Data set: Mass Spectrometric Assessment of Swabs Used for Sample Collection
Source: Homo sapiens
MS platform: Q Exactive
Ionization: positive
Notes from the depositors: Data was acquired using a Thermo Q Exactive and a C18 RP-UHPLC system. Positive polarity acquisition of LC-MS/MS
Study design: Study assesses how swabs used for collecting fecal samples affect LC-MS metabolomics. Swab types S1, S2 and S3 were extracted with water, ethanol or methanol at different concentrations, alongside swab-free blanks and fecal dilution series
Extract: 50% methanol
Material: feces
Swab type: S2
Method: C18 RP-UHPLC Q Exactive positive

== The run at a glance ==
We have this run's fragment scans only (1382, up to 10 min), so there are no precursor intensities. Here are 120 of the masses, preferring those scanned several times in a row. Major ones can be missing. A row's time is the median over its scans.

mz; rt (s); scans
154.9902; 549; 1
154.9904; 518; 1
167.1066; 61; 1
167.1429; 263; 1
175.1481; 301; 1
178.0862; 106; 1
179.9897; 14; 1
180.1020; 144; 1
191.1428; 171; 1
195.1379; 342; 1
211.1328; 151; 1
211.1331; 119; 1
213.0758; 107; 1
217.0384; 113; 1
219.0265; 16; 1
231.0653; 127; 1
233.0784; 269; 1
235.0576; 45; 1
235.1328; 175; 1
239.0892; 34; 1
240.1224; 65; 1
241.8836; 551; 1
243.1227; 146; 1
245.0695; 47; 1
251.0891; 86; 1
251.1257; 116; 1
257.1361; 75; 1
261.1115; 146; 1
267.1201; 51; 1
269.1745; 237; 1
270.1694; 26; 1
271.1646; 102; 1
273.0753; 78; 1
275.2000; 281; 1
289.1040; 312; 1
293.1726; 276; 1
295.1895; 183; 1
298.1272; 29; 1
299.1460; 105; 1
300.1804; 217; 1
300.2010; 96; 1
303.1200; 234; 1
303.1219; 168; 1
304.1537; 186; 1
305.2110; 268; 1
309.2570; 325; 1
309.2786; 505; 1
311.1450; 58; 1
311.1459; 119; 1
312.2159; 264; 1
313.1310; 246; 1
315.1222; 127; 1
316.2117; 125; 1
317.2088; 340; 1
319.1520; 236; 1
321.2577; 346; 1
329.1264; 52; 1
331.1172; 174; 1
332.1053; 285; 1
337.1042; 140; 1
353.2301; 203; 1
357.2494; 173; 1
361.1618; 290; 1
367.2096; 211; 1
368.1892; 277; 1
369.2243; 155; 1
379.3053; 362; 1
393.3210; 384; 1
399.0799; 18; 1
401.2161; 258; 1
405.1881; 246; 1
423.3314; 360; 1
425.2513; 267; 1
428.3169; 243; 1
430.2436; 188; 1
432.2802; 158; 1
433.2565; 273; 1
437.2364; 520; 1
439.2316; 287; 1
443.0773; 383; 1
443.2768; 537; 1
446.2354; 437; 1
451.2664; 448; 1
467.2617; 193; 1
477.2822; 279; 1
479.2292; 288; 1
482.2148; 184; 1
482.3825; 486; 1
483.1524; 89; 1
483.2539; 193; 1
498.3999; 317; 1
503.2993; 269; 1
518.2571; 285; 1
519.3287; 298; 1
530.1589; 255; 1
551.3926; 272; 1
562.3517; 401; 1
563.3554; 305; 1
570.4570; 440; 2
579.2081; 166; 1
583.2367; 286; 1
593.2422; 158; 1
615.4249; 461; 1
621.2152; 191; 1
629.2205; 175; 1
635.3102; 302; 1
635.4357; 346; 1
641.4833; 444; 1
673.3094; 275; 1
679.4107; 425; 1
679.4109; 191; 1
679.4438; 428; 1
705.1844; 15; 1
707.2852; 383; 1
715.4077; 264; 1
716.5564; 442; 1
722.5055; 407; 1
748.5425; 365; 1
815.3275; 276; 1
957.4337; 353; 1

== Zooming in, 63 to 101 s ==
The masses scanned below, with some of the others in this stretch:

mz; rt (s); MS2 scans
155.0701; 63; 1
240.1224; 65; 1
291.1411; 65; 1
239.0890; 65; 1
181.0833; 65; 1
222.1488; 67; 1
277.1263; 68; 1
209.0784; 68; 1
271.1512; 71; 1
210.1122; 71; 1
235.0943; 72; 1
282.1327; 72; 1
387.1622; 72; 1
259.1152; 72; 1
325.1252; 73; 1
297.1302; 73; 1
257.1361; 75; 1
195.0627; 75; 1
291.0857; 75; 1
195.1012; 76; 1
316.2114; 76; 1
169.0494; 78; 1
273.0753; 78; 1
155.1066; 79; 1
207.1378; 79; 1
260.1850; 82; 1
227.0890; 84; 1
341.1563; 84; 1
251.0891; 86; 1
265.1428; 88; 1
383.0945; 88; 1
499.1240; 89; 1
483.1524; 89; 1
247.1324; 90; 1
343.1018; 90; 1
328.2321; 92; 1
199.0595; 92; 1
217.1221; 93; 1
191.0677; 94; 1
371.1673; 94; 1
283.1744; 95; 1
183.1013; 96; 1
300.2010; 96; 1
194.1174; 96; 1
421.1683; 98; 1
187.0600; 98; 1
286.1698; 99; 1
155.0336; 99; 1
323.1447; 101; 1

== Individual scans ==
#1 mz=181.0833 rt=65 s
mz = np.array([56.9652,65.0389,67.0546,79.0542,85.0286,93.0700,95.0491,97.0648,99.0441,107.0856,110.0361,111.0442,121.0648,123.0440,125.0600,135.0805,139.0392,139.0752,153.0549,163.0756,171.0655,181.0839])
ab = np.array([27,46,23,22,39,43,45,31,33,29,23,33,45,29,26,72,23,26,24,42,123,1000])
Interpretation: Ion C8H14NaO3+, likely [M+Na]+ of C8H14O3; structure open. This ion alone may not settle the call.
Peaks:
m/z 65.0389 C5H5+
m/z 67.0546 C5H7+
m/z 79.0542 C6H7+
m/z 85.0286 C4H5O2+
m/z 93.0700 C7H9+
m/z 95.0491 C6H7O+
m/z 97.0648 C6H9O+
m/z 99.0441 C5H7O2+
m/z 107.0856 C8H11+
m/z 111.0442 C6H7O2+
m/z 121.0648 C8H9O+
m/z 125.0600 C7H9O2+
m/z 139.0752 C8H11O2+
m/z 181.0839 precursor

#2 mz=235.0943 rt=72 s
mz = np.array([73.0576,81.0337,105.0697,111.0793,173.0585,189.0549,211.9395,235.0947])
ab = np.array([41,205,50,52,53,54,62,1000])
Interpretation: By mass alone: 105.0697 C8H9+, 81.0337 C5H5O+.

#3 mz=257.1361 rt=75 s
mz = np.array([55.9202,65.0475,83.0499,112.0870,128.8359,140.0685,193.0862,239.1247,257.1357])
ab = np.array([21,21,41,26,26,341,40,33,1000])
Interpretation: By mass alone: 112.0870 C5H10N3+.

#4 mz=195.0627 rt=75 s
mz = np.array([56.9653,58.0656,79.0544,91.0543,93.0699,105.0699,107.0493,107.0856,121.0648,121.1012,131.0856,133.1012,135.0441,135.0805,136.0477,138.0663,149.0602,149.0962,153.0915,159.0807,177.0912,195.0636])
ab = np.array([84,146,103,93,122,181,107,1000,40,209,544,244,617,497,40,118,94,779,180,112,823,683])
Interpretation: Tentative composition C8H12NaO4+.

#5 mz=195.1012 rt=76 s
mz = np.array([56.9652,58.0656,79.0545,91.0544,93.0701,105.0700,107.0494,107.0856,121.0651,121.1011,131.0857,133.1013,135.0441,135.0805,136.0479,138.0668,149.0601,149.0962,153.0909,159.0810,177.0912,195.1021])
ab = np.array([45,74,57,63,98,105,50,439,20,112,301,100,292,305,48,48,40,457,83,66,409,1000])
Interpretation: Ion C11H15O3+, likely [M+H]+ of C11H14O3; structure open.
Candidates for C11H14O3 [M+H]+, with the chance of each:
Galiellalactone, CC1C=C2C(=O)OC3CCC(C1)C23O (19%)
Dehydrololiolide, (R)-, CC1(C)CC(=O)CC2(C)OC(=O)C=C12 (6%)
4a,5-dimethyl-4,5,6,7-tetrahydroisochromene-1,3-dione, CC1CCC=C2C(=O)OC(=O)CC21C (4%)
8-methyl-2-oxatricyclo[6.3.0.01,5]undecane-3,9-dione, CC12CCC3CC(=O)OC31CCC2=O (3%)
something else (68%)
Peaks:
m/z 79.0545 C6H7+
m/z 91.0544 C7H7+
m/z 93.0701 C7H9+
m/z 105.0700 C8H9+
m/z 107.0494 C7H7O+
m/z 107.0856 C8H11+
m/z 121.0651 C8H9O+
m/z 121.1011 C9H13+
m/z 131.0857 C10H11+
m/z 133.1013 C10H13+
m/z 135.0441 C8H7O2+
m/z 135.0805 C9H11O+
m/z 138.0668 C8H10O2+•
m/z 149.0601 C9H9O2+
m/z 149.0962 C10H13O+
m/z 153.0909 C9H13O2+
m/z 159.0810 C11H11O+
m/z 177.0912 C11H13O2+
m/z 195.1021 precursor

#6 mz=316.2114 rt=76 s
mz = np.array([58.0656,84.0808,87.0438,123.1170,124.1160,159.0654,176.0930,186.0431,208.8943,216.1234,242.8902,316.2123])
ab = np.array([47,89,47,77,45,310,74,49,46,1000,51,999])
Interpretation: Tentatively COC(=O)CCC(=O)OCCN1C(C)(C)CC(O)CC1(C)C (C16H29NO5, [M+H]+).
Candidates for C16H29NO5 [M+H]+, with the chance of each:
COC(=O)CCC(=O)OCCN1C(C)(C)CC(O)CC1(C)C (62%)
C=C(CC(=O)OC)OOCCN1C(C)(C)CC(O)CC1(C)C (6%)
COC(=O)CCC(=O)OCCN1C(C)(C)CCC(O)C1(C)C (3%)
something else (29%)
Peaks:
m/z 58.0656 C3H8N+
m/z 84.0808 C5H10N+
m/z 87.0438 C4H7O2+
m/z 123.1170 C9H15+
m/z 159.0654 C7H11O4+
m/z 216.1234 C10H18NO4+
m/z 316.2123 precursor

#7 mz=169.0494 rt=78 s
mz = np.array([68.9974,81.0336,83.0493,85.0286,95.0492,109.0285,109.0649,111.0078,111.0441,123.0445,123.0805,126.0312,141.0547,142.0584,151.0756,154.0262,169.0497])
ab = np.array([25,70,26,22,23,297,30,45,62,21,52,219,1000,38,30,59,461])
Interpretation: The ion is C8H9O4+.
Peaks:
m/z 81.0336 C5H5O+
m/z 109.0285 C6H5O2+
m/z 111.0078 C5H3O3+
m/z 111.0441 C6H7O2+
m/z 126.0312 C6H6O3+•
m/z 141.0547 C7H9O3+
m/z 169.0497 precursor

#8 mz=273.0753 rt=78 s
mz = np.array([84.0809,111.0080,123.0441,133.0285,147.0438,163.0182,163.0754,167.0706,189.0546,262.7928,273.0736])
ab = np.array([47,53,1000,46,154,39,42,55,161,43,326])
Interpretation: The ion is C15H13O5+.
Peaks:
m/z 111.0080 C5H3O3+
m/z 123.0441 C7H7O2+
m/z 133.0285 C8H5O2+
m/z 147.0438 C9H7O2+
m/z 189.0546 C11H9O3+
m/z 273.0736 precursor

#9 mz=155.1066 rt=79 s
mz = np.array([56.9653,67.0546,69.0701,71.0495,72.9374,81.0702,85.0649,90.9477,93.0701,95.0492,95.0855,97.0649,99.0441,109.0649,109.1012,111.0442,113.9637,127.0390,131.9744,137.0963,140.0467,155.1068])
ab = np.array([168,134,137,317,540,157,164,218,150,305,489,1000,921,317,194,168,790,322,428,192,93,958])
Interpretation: Ion C9H15O2+, likely [M+H]+ of C9H14O2; structure open.
Peaks:
m/z 67.0546 C5H7+
m/z 69.0701 C5H9+
m/z 71.0495 C4H7O+
m/z 81.0702 C6H9+
m/z 85.0649 C5H9O+
m/z 93.0701 C7H9+
m/z 95.0492 C6H7O+
m/z 95.0855 C7H11+
m/z 97.0649 C6H9O+
m/z 99.0441 C5H7O2+
m/z 109.0649 C7H9O+
m/z 109.1012 C8H13+
m/z 111.0442 C6H7O2+
m/z 137.0963 C9H13O+
m/z 155.1068 precursor

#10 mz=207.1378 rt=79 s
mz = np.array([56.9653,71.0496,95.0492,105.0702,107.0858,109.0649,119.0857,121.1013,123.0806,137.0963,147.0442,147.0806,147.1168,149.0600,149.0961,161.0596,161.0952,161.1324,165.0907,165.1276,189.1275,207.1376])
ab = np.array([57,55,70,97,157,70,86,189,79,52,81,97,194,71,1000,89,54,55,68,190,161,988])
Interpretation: The ion is C13H19O2+.
Peaks:
m/z 71.0496 C4H7O+
m/z 95.0492 C6H7O+
m/z 105.0702 C8H9+
m/z 107.0858 C8H11+
m/z 109.0649 C7H9O+
m/z 119.0857 C9H11+
m/z 121.1013 C9H13+
m/z 123.0806 C8H11O+
m/z 137.0963 C9H13O+
m/z 147.0806 C10H11O+
m/z 147.1168 C11H15+
m/z 149.0600 C9H9O2+
m/z 149.0961 C10H13O+
m/z 161.0952 C11H13O+
m/z 161.1324 C12H17+
m/z 165.0907 C10H13O2+
m/z 165.1276 C11H17O+
m/z 189.1275 C13H17O+
m/z 207.1376 precursor

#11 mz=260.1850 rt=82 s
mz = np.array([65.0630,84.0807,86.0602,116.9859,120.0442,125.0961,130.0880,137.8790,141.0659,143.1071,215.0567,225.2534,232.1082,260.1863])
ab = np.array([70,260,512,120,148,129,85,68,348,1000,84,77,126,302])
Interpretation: Tentative composition C13H26NO4+.
Peaks:
m/z 84.0807 C5H10N+
m/z 86.0602 C4H8NO+
m/z 120.0442 C7H6NO+
m/z 125.0961 C8H13O+
m/z 143.1071 C8H15O2+
m/z 260.1863 precursor

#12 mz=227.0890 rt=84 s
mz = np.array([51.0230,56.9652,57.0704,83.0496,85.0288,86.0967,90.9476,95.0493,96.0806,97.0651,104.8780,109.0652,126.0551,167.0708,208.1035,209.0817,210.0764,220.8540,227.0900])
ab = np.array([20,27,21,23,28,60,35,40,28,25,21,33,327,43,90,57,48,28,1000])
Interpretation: By mass alone: 97.0651 C6H9O+, 96.0806 C6H10N+, 85.0288 C4H5O2+, 83.0496 C5H7O+, 57.0704 C4H9+, 51.0230 C4H3+.

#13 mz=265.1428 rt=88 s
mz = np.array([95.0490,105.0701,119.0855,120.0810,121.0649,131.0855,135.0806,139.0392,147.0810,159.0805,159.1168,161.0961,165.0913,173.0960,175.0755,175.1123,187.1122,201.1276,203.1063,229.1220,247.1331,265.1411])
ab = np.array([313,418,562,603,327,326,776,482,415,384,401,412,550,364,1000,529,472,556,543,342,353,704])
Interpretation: Precursor loses H2O to 247.1331, 2 H2O to 229.1220, CH2O2 + H2O to 201.1276, C6H10O4 to 119.0855. By mass alone: 159.1168 C12H15+, 139.0392 C7H7O3+, 135.0806 C9H11O+, 131.0855 C10H11+, 121.0649 C8H9O+, 120.0810 C8H10N+, 119.0855 C9H11+, 105.0701 C8H9+, 95.0490 C6H7O+.

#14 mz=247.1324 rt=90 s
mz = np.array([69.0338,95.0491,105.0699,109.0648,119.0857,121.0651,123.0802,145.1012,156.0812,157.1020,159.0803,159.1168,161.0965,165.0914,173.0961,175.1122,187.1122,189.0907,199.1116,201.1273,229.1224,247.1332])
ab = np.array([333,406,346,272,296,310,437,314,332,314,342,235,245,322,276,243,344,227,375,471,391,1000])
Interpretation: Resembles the [M+H-2H2O]+ spectrum of Dihydroartemisinin (CC1CCC2C(C)C(O)OC3OC4(C)CCC1C32OO4, m/z 249.1485); the precursor differs by -H2. Ion formula C15H19O3+. Treat the relationship as a lead only.
Peaks:
m/z 69.0338 C4H5O+
m/z 95.0491 C6H7O+
m/z 105.0699 C8H9+
m/z 109.0648 C7H9O+
m/z 119.0857 C9H11+
m/z 121.0651 C8H9O+
m/z 123.0802 C8H11O+
m/z 145.1012 C11H13+
m/z 157.1020 C12H13+
m/z 159.0803 C11H11O+
m/z 159.1168 C12H15+
m/z 161.0965 C11H13O+
m/z 173.0961 C12H13O+
m/z 175.1122 C12H15O+
m/z 187.1122 C13H15O+
m/z 189.0907 C12H13O2+
m/z 201.1273 C14H17O+
m/z 229.1224 C15H17O2+
m/z 247.1332 precursor

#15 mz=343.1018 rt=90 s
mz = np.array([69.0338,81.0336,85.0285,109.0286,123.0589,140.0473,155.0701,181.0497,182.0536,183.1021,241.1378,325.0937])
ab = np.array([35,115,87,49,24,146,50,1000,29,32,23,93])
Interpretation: [M+H-H2O]+ of C15H20O10; a weak lead is COc1cc(C(=O)OCC2OC(O)C(O)C(O)C2O)cc(OC)c1O or something close to it. Likely class: Tannins.
Candidates for C15H20O10 [M+H-H2O]+, with the chance of each:
COc1cc(C(=O)OCC2OC(O)C(O)C(O)C2O)cc(OC)c1O (35%)
Benzoic acid + 1O, 2MeO, O-Hex, COc1cc(C(=O)OC2OC(CO)C(O)C(O)C2O)cc(OC)c1O (5%)
something else (60%)
Peaks:
m/z 81.0336 C5H5O+
m/z 85.0285 C4H5O2+
m/z 109.0286 C6H5O2+
m/z 140.0473 C7H8O3+•
m/z 155.0701 C8H11O3+
m/z 181.0497 C9H9O4+

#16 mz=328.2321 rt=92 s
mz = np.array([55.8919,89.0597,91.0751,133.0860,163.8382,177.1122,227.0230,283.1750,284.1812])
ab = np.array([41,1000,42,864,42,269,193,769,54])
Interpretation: Tentatively CCOCCOCCOCCOCCOCCOCCO (C14H30O7, [M+NH4]+). Likely class: Organooxygen compounds.
Candidates for C14H30O7 [M+NH4]+, with the chance of each:
CCOCCOCCOCCOCCOCCOCCO (62%)
something else (38%)
Peaks:
m/z 89.0597 C4H9O2+
m/z 91.0751 C4H11O2+
m/z 133.0860 C6H13O3+
m/z 177.1122 C8H17O4+
m/z 283.1750 C12H27O7+

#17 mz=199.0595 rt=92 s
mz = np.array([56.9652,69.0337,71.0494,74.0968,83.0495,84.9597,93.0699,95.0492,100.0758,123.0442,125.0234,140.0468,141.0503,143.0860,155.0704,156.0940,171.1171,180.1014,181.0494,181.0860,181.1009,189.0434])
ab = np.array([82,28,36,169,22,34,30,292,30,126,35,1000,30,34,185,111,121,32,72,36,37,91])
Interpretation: [M+H]+ of C9H10O5; a weak lead is Syringic acid, COc1cc(C(=O)O)cc(OC)c1O or something close to it. Likely class: Benzene and substituted derivatives.
Candidates for C9H10O5 [M+H]+, with the chance of each:
Syringic acid, COc1cc(C(=O)O)cc(OC)c1O (33%)
3-Hydroxy-4,5-dimethoxybenzoic acid, COc1cc(C(=O)O)cc(O)c1OC (19%)
something else (48%)
Peaks:
m/z 95.0492 C6H7O+
m/z 123.0442 C7H7O2+
m/z 140.0468 C7H8O3+•
m/z 155.0704 C8H11O3+
m/z 181.0494 C9H9O4+

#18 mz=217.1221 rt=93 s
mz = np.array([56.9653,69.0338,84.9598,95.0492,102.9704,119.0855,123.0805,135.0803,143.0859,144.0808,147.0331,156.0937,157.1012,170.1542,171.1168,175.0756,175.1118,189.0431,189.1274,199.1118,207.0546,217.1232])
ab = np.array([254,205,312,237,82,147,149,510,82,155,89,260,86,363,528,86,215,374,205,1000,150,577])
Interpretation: The ion is C14H17O2+.
Peaks:
m/z 69.0338 C4H5O+
m/z 95.0492 C6H7O+
m/z 119.0855 C9H11+
m/z 123.0805 C8H11O+
m/z 135.0803 C9H11O+
m/z 143.0859 C11H11+
m/z 156.0937 C12H12+•
m/z 157.1012 C12H13+
m/z 171.1168 C13H15+
m/z 175.0756 C11H11O2+
m/z 175.1118 C12H15O+
m/z 189.1274 C13H17O+
m/z 199.1118 C14H15O+
m/z 217.1232 precursor

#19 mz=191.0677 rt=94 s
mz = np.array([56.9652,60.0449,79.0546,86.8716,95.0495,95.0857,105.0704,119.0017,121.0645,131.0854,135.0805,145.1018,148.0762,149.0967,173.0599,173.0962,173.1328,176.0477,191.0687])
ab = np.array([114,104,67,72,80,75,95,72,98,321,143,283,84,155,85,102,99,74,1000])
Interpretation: The ion is C9H12NaO3+. This ion alone may not settle the call.

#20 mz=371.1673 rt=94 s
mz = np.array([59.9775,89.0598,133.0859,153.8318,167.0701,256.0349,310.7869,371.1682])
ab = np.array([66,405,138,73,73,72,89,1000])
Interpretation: Tentative composition C16H28NaO8+.
Peaks:
m/z 89.0598 C4H9O2+
m/z 133.0859 C6H13O3+
m/z 167.0701 C9H11O3+
m/z 371.1682 precursor

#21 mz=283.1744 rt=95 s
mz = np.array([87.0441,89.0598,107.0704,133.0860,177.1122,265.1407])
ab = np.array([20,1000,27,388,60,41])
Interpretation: Level 2: Hexaethylene glycol | C12H26O7 | [M+H]+ | OCCOCCOCCOCCOCCOCCO. Compound class: Organooxygen compounds.
Peaks:
m/z 87.0441 C4H7O2+
m/z 89.0598 C4H9O2+
m/z 133.0860 C6H13O3+
m/z 177.1122 C8H17O4+

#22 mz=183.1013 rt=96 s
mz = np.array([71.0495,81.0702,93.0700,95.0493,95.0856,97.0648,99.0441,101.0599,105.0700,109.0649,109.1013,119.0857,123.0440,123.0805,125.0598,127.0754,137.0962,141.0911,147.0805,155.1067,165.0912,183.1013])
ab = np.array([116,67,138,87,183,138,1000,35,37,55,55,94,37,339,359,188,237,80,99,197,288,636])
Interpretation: The ion is C10H15O3+.
Peaks:
m/z 71.0495 C4H7O+
m/z 81.0702 C6H9+
m/z 93.0700 C7H9+
m/z 95.0493 C6H7O+
m/z 95.0856 C7H11+
m/z 97.0648 C6H9O+
m/z 99.0441 C5H7O2+
m/z 109.0649 C7H9O+
m/z 109.1013 C8H13+
m/z 119.0857 C9H11+
m/z 123.0805 C8H11O+
m/z 125.0598 C7H9O2+
m/z 127.0754 C7H11O2+
m/z 137.0962 C9H13O+
m/z 141.0911 C8H13O2+
m/z 147.0805 C10H11O+
m/z 155.1067 C9H15O2+
m/z 165.0912 C10H13O2+
m/z 183.1013 precursor

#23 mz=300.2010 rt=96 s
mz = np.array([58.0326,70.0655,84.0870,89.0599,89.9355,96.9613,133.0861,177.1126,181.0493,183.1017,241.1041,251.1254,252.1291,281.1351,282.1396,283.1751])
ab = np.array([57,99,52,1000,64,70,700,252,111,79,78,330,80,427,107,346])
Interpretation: Elutes with scan 21, and the two masses fit one molecule, C12H26O7, as [M+H]+ there and [M+NH4]+ here. Likely Hexaethylene glycol, OCCOCCOCCOCCOCCOCCO (C12H26O7, [M+NH4]+). Likely class: Organooxygen compounds. A better scan would help confirm this.
Candidates for C12H26O7 [M+NH4]+, with the chance of each:
Hexaethylene glycol, OCCOCCOCCOCCOCCOCCO (87%)
something else (13%)
Peaks:
m/z 89.0599 C4H9O2+
m/z 133.0861 C6H13O3+
m/z 183.1017 C10H15O3+
m/z 283.1751 C12H27O7+

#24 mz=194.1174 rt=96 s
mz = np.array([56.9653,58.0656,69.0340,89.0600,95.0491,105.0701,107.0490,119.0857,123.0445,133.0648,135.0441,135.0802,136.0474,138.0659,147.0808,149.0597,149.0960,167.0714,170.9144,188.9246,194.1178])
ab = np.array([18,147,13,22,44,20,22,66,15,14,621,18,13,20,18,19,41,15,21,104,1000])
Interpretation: [M]+ of C11H16NO2; a weak lead is (4-carboxyphenyl)methyl-trimethylazanium, C[N+](C)(C)Cc1ccc(C(=O)O)cc1 or something close to it.
Candidates for C11H16NO2 [M]+, with the chance of each:
(4-carboxyphenyl)methyl-trimethylazanium, C[N+](C)(C)Cc1ccc(C(=O)O)cc1 (48%)
(3-carboxyphenyl)methyl-trimethylazanium, C[N+](C)(C)Cc1cccc(C(=O)O)c1 (3%)
something else (49%)
Peaks:
m/z 58.0656 C3H8N+
m/z 95.0491 C6H7O+
m/z 119.0857 C9H11+
m/z 135.0441 C8H7O2+
m/z 149.0960 C10H13O+
m/z 194.1178 precursor

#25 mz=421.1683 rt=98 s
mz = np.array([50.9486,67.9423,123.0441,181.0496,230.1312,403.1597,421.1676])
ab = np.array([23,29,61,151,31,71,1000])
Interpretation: Candidate ion formulas, none certain: C18H29O11+ 0.55. If right, neutral C18H28O11, [M+H]+. If C18H29O11+: fragments: 403.1597 C18H27O10+, 181.0496 C9H9O4+, 123.0441 C7H7O2+. Precursor loses H2O to 403.1597.

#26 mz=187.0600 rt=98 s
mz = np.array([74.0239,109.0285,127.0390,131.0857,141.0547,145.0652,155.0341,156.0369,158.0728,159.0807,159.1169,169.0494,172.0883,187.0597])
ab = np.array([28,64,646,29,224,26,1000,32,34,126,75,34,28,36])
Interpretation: Ion C8H11O5+, likely [M+H]+ of C8H10O5; structure open.
Candidates for C8H10O5 [M+H]+, with the chance of each:
5,6-dimethoxybenzene-1,2,4-triol, COc1c(O)cc(O)c(O)c1OC (8%)
3,6-dimethoxybenzene-1,2,4-triol, COc1cc(O)c(OC)c(O)c1O (in silico) (7%)
2,4-dimethoxybenzene-1,3,5-triol, COc1c(O)cc(O)c(OC)c1O (4%)
4R-Talactone B, COC(=O)CC1=C(O)C(=O)OC1C (4%)
something else (77%)
Peaks:
m/z 109.0285 C6H5O2+
m/z 127.0390 C6H7O3+
m/z 141.0547 C7H9O3+
m/z 155.0341 C7H7O4+
m/z 187.0597 precursor

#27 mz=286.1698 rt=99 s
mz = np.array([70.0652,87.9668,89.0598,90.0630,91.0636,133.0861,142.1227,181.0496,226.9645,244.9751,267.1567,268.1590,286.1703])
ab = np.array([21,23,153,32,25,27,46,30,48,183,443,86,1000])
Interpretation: By mass alone: 142.1227 C8H16NO+.

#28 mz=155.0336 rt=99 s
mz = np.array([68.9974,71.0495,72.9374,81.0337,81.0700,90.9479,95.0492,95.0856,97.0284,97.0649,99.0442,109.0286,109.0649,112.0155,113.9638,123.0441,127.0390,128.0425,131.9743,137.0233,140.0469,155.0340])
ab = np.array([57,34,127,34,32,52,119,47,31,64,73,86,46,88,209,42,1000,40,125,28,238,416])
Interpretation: The ion is C7H7O4+. May be an in-source fragment.
Peaks:
m/z 68.9974 C3HO2+
m/z 99.0442 C5H7O2+
m/z 109.0286 C6H5O2+
m/z 127.0390 C6H7O3+
m/z 155.0340 precursor

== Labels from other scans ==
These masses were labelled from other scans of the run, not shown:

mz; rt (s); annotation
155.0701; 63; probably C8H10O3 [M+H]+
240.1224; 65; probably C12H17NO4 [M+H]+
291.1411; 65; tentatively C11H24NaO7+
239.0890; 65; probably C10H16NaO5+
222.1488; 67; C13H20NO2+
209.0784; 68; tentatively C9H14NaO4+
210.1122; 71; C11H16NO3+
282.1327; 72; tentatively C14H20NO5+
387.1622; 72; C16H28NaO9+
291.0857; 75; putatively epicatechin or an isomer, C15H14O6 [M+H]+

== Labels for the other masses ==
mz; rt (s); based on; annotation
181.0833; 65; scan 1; probably C8H14O3 [M+Na]+
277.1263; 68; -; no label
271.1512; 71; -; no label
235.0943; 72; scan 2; no label
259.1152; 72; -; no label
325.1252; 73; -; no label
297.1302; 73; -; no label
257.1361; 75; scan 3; no label
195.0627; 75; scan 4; tentatively C8H12NaO4+
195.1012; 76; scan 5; probably C11H14O3 [M+H]+
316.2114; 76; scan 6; tentatively COC(=O)CCC(=O)OCCN1C(C)(C)CC(O)CC1(C)C, C16H29NO5 [M+H]+, usually a lab contaminant
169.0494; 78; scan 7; C8H9O4+
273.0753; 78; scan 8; C15H13O5+
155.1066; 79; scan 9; probably C9H14O2 [M+H]+
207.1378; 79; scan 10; C13H19O2+
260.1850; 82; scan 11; tentatively C13H26NO4+
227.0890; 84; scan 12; no label
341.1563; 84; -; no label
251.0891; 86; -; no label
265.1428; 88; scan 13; no label
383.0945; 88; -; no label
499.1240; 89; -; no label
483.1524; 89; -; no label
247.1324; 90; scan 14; C15H19O3+
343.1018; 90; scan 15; tentatively COc1cc(C(=O)OCC2OC(O)C(O)C(O)C2O)cc(OC)c1O or an isomer, C15H20O10 [M+H-H2O]+
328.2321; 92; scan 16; tentatively CCOCCOCCOCCOCCOCCOCCO, C14H30O7 [M+NH4]+, usually a lab contaminant
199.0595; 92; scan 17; tentatively Syringic acid or an isomer, C9H10O5 [M+H]+
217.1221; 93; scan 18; C14H17O2+
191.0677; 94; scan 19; probably C9H12NaO3+
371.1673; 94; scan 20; tentatively C16H28NaO8+
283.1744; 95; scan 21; putatively Hexaethylene glycol, C12H26O7 [M+H]+, usually a lab contaminant
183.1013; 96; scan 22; C10H15O3+
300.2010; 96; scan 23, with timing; probably [M+NH4]+ of the molecule that gives 283.1744 (putatively Hexaethylene glycol), usually a lab contaminant
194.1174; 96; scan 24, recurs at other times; tentatively (4-carboxyphenyl)methyl-trimethylazanium or an isomer, C11H16NO2 [M]+, usually a lab contaminant (perhaps background, or a peak's tail)
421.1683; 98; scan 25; no label
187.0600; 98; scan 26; probably C8H10O5 [M+H]+
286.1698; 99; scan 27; no label
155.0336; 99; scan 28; C7H7O4+
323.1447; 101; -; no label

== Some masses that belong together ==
- At 95 s, 2 masses probably come from one molecule, putatively Hexaethylene glycol (C12H26O7), usually a lab contaminant: 283.1744 [M+H]+ and 300.2010 [M+NH4]+.